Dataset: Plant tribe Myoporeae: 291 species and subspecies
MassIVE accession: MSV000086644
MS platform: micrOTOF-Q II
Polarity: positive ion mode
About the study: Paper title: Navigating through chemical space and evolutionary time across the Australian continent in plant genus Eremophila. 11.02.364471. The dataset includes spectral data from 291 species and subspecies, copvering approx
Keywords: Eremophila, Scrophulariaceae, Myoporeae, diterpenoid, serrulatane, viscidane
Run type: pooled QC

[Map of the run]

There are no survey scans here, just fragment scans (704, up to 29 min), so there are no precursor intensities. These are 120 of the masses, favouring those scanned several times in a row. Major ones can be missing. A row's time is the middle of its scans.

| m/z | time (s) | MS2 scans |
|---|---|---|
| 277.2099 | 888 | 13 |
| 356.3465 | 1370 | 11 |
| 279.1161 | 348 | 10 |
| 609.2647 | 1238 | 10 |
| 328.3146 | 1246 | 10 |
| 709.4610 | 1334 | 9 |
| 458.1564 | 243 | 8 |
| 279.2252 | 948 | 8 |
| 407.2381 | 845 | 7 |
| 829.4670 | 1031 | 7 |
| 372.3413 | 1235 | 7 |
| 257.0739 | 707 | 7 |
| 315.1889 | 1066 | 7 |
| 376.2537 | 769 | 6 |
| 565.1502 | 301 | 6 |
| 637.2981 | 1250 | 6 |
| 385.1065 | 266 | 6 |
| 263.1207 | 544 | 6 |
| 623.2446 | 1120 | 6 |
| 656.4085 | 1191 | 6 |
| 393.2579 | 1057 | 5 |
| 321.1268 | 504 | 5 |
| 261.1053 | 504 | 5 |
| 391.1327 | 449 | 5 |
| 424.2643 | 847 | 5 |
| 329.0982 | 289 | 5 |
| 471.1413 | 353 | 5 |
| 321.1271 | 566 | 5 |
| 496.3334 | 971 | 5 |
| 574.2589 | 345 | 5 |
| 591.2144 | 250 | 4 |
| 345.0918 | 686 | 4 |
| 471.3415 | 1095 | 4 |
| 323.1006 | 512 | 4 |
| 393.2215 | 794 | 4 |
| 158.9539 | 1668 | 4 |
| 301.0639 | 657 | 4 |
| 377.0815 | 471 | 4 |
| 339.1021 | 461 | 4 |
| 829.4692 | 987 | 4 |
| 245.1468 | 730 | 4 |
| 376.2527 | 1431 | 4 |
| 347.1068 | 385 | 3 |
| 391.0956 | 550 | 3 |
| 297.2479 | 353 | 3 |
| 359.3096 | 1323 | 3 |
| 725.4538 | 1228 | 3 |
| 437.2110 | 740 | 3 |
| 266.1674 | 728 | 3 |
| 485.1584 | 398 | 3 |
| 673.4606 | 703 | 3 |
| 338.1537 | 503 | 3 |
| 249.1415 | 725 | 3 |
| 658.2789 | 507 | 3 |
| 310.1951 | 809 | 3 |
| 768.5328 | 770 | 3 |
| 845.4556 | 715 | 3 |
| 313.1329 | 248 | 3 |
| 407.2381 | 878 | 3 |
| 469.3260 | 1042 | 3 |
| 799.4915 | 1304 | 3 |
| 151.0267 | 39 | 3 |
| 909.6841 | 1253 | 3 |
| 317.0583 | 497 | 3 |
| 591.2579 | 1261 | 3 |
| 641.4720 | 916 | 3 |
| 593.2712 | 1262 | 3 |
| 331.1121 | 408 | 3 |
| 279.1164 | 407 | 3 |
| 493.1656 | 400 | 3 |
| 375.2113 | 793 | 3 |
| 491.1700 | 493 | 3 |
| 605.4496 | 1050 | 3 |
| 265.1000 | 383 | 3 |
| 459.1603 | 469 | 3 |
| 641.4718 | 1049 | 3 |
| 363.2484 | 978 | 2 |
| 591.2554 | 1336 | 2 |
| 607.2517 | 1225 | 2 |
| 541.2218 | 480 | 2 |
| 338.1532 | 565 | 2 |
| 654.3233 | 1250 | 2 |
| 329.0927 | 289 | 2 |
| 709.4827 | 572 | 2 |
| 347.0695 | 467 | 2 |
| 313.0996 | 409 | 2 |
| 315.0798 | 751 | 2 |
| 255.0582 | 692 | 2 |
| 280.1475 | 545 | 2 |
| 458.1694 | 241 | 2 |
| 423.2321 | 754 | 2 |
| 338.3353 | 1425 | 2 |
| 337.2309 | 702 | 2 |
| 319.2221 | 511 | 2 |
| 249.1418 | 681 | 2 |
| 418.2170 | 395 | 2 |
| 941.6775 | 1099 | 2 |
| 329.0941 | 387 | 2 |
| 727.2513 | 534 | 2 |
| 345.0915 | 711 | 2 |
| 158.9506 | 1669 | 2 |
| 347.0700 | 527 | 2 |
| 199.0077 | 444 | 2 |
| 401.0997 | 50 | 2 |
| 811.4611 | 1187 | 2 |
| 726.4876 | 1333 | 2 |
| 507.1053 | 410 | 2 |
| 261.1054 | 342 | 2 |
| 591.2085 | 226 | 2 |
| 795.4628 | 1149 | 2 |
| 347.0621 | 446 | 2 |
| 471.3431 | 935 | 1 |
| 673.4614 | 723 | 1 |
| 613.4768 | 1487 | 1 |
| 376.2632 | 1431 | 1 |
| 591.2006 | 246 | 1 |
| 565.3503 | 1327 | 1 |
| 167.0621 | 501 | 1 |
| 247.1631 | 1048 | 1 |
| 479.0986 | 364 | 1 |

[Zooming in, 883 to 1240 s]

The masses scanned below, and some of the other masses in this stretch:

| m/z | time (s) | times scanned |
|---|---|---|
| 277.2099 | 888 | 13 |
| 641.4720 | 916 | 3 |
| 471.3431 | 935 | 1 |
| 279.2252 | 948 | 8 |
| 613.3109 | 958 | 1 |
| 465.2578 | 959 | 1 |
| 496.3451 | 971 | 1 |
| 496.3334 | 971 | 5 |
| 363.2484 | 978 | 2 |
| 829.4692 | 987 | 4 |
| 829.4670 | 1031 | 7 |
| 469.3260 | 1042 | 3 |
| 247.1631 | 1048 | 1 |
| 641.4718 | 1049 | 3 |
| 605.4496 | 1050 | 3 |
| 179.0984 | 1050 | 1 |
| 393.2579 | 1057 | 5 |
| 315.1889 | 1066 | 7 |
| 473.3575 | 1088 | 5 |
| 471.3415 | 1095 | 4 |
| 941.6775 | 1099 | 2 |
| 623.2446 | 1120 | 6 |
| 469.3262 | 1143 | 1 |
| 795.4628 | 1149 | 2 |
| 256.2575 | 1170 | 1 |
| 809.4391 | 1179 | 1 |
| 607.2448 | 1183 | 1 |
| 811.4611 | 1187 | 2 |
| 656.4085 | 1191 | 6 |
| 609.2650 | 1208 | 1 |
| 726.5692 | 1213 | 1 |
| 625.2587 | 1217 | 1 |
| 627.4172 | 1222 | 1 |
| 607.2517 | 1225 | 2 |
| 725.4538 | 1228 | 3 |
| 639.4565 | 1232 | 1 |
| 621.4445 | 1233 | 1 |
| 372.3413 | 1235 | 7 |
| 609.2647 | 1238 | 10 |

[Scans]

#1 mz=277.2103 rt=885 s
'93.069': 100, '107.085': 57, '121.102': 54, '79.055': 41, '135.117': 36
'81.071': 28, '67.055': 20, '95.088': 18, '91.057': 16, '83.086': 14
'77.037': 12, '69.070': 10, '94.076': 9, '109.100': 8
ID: Ion formula probably C16H30NaO2+. This scan alone may not settle the call. Estimated probability 0.66.
Peak formulas, by exact mass: 67.055 C5H7+; 69.070 C5H9+; 79.055 C6H7+; 81.071 C6H9+; 83.086 C6H11+; 93.069 C7H9+; 107.085 C8H11+; 121.102 C9H13+; 135.117 C10H15+

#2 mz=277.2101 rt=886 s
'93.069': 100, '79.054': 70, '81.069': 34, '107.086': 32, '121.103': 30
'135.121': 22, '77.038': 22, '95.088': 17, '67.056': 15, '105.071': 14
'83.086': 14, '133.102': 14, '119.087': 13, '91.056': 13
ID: Ion formula probably C16H30NaO2+. This scan alone may not settle the call. Estimated probability 0.59.
Peak formulas, by exact mass: 77.038 C6H5+; 79.054 C6H7+; 83.086 C6H11+; 93.069 C7H9+; 105.071 C8H9+; 107.086 C8H11+; 119.087 C9H11+; 121.103 C9H13+; 133.102 C10H13+

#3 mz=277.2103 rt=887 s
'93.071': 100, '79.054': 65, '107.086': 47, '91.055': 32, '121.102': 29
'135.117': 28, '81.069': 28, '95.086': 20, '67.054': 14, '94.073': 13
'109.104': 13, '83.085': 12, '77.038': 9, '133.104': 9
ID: Ion formula probably C16H30NaO2+. This scan alone may not settle the call. Estimated probability 0.61.
Peak formulas, by exact mass: 79.054 C6H7+; 83.085 C6H11+; 91.055 C7H7+; 93.071 C7H9+; 95.086 C7H11+; 107.086 C8H11+; 121.102 C9H13+; 135.117 C10H15+

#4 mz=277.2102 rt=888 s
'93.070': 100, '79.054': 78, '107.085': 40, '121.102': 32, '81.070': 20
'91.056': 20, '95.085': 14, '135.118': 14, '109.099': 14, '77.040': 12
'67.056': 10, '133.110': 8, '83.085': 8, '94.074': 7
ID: Ion formula probably C16H30NaO2+. This scan alone may not settle the call. Estimated probability 0.57.
Peak formulas, by exact mass: 67.056 C5H7+; 77.040 C6H5+; 79.054 C6H7+; 81.070 C6H9+; 83.085 C6H11+; 91.056 C7H7+; 93.070 C7H9+; 121.102 C9H13+; 135.118 C10H15+

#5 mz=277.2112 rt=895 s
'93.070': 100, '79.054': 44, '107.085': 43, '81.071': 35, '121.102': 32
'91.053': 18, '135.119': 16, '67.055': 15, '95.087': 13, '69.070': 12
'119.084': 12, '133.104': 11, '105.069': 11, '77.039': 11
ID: Ion formula probably C16H30NaO2+. This scan alone may not settle the call. Estimated probability 0.68.
Peak formulas, by exact mass: 67.055 C5H7+; 69.070 C5H9+; 77.039 C6H5+; 79.054 C6H7+; 81.071 C6H9+; 93.070 C7H9+; 95.087 C7H11+; 121.102 C9H13+

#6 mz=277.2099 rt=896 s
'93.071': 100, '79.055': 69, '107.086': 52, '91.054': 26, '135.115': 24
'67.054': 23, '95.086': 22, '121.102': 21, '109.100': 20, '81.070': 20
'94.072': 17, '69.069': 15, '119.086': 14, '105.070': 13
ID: Ion formula probably C16H30NaO2+. This scan alone may not settle the call. Estimated probability 0.64.
Peak formulas, by exact mass: 67.054 C5H7+; 69.069 C5H9+; 79.055 C6H7+; 81.070 C6H9+; 91.054 C7H7+; 93.071 C7H9+; 95.086 C7H11+; 105.070 C8H9+; 107.086 C8H11+; 119.086 C9H11+; 121.102 C9H13+

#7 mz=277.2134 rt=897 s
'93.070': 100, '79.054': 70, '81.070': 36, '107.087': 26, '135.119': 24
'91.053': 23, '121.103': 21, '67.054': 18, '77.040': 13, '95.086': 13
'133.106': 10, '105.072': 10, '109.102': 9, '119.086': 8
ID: Probably FA 18:3;O, C18H30O3, as [M+H-H2O]+. Estimated probability 0.71.
Peak formulas, by exact mass: 67.054 C5H7+; 77.040 C6H5+; 79.054 C6H7+; 81.070 C6H9+; 91.053 C7H7+; 93.070 C7H9+; 95.086 C7H11+; 109.102 C8H13+; 119.086 C9H11+; 121.103 C9H13+

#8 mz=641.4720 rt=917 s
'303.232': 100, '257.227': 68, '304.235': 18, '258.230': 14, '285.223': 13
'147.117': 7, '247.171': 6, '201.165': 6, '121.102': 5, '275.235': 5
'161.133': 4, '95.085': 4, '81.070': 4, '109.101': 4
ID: Ion formula probably C40H65O6+. Estimated probability 0.53.
Peak formulas, by exact mass: 81.070 C6H9+; 95.085 C7H11+; 109.101 C8H13+; 121.102 C9H13+; 147.117 C11H15+; 161.133 C12H17+; 201.165 C15H21+; 247.171 C16H23O2+; 257.227 C19H29+; 275.235 C19H31O+; 285.223 C20H29O+; 303.232 C20H31O2+

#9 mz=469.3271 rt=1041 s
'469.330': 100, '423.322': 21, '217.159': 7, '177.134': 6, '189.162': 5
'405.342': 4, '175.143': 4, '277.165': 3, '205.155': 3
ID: Ion formula probably C30H45O4+. This scan alone may not settle the call. Estimated probability 0.69.
Peak formulas, by exact mass: 189.162 C14H21+; 217.159 C15H21O+; 423.322 C29H43O2+ (CH2O2 lost); 469.330 precursor

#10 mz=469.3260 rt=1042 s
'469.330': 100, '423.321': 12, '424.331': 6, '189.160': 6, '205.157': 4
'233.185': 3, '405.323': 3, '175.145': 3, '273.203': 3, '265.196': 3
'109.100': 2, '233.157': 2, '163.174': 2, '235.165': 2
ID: [M+H]+ of C30H44O4; best candidate, uncertain: 3-oxoglycyrrhetinic acid, CC1(C(=O)O)CCC2(C)CCC3(C)C(=CC(=O)C4C5(C)CCC(=O)C(C)(C)C5CCC43C)C2C1. This scan alone may not settle the call. Estimated probability 0.50.
Peak formulas, by exact mass: 109.100 C8H13+; 205.157 C14H21O+; 265.196 C20H25+; 273.203 C15H29O4+; 423.321 C29H43O2+ (CH2O2 lost); 469.330 precursor
Structure candidates for C30H44O4 [M+H]+, most likely first: 3-oxoglycyrrhetinic acid, CC1(C(=O)O)CCC2(C)CCC3(C)C(=CC(=O)C4C5(C)CCC(=O)C(C)(C)C5CCC43C)C2C1, p=0.50; not listed, p=0.50

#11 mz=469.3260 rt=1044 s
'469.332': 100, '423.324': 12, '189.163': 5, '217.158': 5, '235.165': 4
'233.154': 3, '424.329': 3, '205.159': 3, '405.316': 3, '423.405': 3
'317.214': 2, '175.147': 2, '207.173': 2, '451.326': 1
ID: Ion formula probably C30H45O4+. This scan alone may not settle the call. Estimated probability 0.66.
Peak formulas, by exact mass: 175.147 C13H19+; 189.163 C14H21+; 205.159 C14H21O+; 207.173 C14H23O+; 217.158 C15H21O+; 233.154 C15H21O2+; 317.214 C20H29O3+; 405.316 C29H41O+ (CH2O2 + H2O lost); 423.324 C29H43O2+ (CH2O2 lost); 469.332 precursor

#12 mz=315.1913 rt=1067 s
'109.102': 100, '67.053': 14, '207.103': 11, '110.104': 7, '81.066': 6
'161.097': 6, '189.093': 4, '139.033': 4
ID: Ion formula probably C20H27O3+. Estimated probability 0.79.
Peak formulas, by exact mass: 67.053 C5H7+; 109.102 C8H13+; 161.097 C11H13O+; 207.103 C12H15O3+

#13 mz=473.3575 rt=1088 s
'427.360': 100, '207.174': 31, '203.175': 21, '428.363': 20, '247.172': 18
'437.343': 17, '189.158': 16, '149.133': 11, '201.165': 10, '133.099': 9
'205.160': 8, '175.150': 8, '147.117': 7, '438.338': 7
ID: Ion formula probably C30H49O4+. Estimated probability 0.66.
Peak formulas, by exact mass: 133.099 C10H13+; 147.117 C11H15+; 149.133 C11H17+; 201.165 C15H21+; 205.160 C14H21O+; 207.174 C14H23O+; 247.172 C16H23O2+; 427.360 C29H47O2+ (CH2O2 lost); 437.343 C30H45O2+ (2 H2O lost)
Structure candidates for C30H48O4 [M+H]+, most likely first: Pomolic acid, CC1CCC2(C(=O)O)CCC3(C)C(=CCC4C5(C)CCC(O)C(C)(C)C5CCC43C)C2C1(C)O, p=0.11; Maslinic acid, CC1(C)CCC2(C(=O)O)CCC3(C)C(=CCC4C5(C)CC(O)C(O)C(C)(C)C5CCC43C)C2C1, p=0.05; Corosolic acid, CC1CCC2(C(=O)O)CCC3(C)C(=CCC4C5(C)CC(O)C(O)C(C)(C)C5CCC43C)C2C1C, p=0.04; not listed, p=0.80

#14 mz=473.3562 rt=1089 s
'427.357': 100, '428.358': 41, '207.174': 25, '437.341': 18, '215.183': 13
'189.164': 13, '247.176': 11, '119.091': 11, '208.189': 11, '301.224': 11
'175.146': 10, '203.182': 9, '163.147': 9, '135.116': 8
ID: Composition C30H49O4+; not identified further. This scan alone may not settle the call. Estimated probability 0.95.
Peak formulas, by exact mass: 135.116 C10H15+; 163.147 C12H19+; 175.146 C13H19+; 189.164 C14H21+; 207.174 C14H23O+; 427.357 C29H47O2+ (CH2O2 lost); 437.341 C30H45O2+ (2 H2O lost)
Structure candidates for C30H48O4 [M+H]+, most likely first: Hederagenin, CC1(C)CCC2(C(=O)O)CCC3(C)C(=CCC4C5(C)CCC(O)C(C)(CO)C5CCC43C)C2C1, p=0.07; Corosolic acid, CC1CCC2(C(=O)O)CCC3(C)C(=CCC4C5(C)CC(O)C(O)C(C)(C)C5CCC43C)C2C1C, p=0.03; not listed, p=0.90

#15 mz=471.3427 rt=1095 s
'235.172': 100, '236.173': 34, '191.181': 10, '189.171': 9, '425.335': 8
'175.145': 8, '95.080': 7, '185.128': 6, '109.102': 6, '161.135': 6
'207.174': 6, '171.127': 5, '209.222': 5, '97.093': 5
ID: Ion formula probably C30H47O4+. This scan alone may not settle the call. Much of the strong signal is not assigned to this ion.

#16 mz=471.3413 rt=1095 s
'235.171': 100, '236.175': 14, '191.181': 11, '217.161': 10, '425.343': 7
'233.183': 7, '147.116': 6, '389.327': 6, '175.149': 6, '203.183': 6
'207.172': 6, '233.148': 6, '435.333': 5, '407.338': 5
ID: Ion formula probably C30H47O4+. This scan alone may not settle the call. Estimated probability 0.74.
Peak formulas, by exact mass: 147.116 C11H15+; 175.149 C13H19+; 191.181 C14H23+; 207.172 C14H23O+; 217.161 C15H21O+; 235.171 C15H23O2+; 425.343 C29H45O2+ (CH2O2 lost)
Structure candidates for C30H46O4 [M+H]+, most likely first: enoxolone, CC1(C(=O)O)CCC2(C)CCC3(C)C(=CC(=O)C4C5(C)CCC(O)C(C)(C)C5CCC43C)C2C1, p=0.07; CC1(C)CCC2(C(=O)O)CCC3(C)C(=CC(=O)C4C5(C)CCC(O)C(C)(C)C5CCC43C)C2C1, p=0.03; not listed, p=0.90

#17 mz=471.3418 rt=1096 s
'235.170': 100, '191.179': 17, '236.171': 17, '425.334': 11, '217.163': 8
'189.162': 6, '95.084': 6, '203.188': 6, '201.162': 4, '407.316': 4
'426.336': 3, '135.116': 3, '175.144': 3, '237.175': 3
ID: Ion formula probably C30H47O4+. This scan alone may not settle the call. Estimated probability 0.78.
Peak formulas, by exact mass: 95.084 C7H11+; 189.162 C14H21+; 191.179 C14H23+; 201.162 C15H21+; 235.170 C15H23O2+
Structure candidates for C30H46O4 [M+H]+, most likely first: enoxolone, CC1(C(=O)O)CCC2(C)CCC3(C)C(=CC(=O)C4C5(C)CCC(O)C(C)(C)C5CCC43C)C2C1, p=0.08; CC1(C)CCC2(C(=O)O)CCC3(C)C(=CC(=O)C4C5(C)CCC(O)C(C)(C)C5CCC43C)C2C1, p=0.03; not listed, p=0.89

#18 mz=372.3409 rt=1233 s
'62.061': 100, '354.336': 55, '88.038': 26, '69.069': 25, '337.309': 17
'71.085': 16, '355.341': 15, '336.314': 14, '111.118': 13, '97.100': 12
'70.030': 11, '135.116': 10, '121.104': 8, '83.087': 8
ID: C22H46NO3+; most likely C22H45NO3 as [M+H]+. No structure assigned. Estimated probability 0.73.
Peak formulas, by exact mass: 62.061 C2H8NO+; 69.069 C5H9+; 70.030 C3H4NO+; 71.085 C5H11+; 83.087 C6H11+; 88.038 C3H6NO2+; 97.100 C7H13+; 111.118 C8H15+; 135.116 C10H15+; 337.309 C22H41O2+ (H2O + NH3 lost); 354.336 C22H44NO2+ (H2O lost)

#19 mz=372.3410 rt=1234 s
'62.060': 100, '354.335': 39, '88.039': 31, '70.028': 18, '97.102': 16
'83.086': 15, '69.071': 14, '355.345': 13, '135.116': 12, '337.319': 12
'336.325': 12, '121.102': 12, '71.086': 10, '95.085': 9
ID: C22H46NO3+; most likely C22H45NO3 as [M+H]+. No structure assigned. Estimated probability 0.74.
Peak formulas, by exact mass: 62.060 C2H8NO+; 69.071 C5H9+; 70.028 C3H4NO+; 71.086 C5H11+; 83.086 C6H11+; 88.039 C3H6NO2+; 95.085 C7H11+; 97.102 C7H13+; 121.102 C9H13+; 135.116 C10H15+; 336.325 C22H42NO+ (2 H2O lost); 354.335 C22H44NO2+ (H2O lost)

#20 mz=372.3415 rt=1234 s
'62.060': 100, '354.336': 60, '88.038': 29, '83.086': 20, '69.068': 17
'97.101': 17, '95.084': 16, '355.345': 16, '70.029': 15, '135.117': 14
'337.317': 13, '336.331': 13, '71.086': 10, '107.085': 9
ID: C22H46NO3+; most likely C22H45NO3 as [M+H]+. No structure assigned. Estimated probability 0.74.
Peak formulas, by exact mass: 62.060 C2H8NO+; 69.068 C5H9+; 70.029 C3H4NO+; 71.086 C5H11+; 83.086 C6H11+; 88.038 C3H6NO2+; 95.084 C7H11+; 97.101 C7H13+; 107.085 C8H11+; 135.117 C10H15+; 354.336 C22H44NO2+ (H2O lost)

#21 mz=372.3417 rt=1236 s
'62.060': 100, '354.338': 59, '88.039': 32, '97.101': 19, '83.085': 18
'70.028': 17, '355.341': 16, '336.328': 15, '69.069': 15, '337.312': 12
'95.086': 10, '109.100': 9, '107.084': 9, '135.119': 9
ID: C22H46NO3+; most likely C22H45NO3 as [M+H]+. No structure assigned. Estimated probability 0.74.
Peak formulas, by exact mass: 62.060 C2H8NO+; 69.069 C5H9+; 70.028 C3H4NO+; 83.085 C6H11+; 88.039 C3H6NO2+; 95.086 C7H11+; 97.101 C7H13+; 107.084 C8H11+; 109.100 C8H13+; 336.328 C22H42NO+ (2 H2O lost); 337.312 C22H41O2+ (H2O + NH3 lost); 354.338 C22H44NO2+ (H2O lost)

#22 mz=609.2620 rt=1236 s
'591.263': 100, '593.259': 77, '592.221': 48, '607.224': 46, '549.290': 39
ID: Ion formula probably C32H42NaO10+. This scan alone may not settle the call.

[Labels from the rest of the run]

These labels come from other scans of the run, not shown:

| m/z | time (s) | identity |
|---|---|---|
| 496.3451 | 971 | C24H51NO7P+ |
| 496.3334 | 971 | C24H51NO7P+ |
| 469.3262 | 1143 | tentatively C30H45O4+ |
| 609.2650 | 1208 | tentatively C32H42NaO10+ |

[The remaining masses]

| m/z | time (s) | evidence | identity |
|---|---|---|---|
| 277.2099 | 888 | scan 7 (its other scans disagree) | likely FA 18:3;O, C18H30O3 [M+H-H2O]+ |
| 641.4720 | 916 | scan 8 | tentatively C40H65O6+ |
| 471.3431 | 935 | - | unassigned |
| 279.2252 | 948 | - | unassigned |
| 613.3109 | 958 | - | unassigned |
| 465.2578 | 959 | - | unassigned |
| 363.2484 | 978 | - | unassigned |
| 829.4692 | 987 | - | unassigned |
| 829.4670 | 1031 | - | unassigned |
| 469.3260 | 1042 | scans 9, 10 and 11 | tentatively 3-oxoglycyrrhetinic acid, C30H44O4 [M+H]+ |
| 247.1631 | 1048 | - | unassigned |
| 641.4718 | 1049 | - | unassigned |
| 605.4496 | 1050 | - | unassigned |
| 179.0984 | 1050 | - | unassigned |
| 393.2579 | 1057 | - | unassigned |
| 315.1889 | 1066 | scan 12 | tentatively C20H27O3+ |
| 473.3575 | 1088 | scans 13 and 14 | tentatively C30H49O4+ |
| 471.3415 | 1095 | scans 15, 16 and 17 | tentatively C30H47O4+ (the spectrum may be mixed) |
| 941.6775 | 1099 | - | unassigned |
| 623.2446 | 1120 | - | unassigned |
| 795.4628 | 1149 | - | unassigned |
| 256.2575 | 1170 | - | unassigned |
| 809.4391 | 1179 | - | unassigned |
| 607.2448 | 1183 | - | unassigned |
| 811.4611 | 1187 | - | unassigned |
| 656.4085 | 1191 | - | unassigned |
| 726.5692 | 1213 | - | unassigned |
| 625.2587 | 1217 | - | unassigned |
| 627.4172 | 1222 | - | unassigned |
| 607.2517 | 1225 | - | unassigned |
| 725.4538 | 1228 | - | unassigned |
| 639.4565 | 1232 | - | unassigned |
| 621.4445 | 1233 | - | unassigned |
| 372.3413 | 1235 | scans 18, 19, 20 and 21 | probably C22H45NO3 [M+H]+ |
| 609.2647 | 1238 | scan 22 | tentatively C32H42NaO10+ |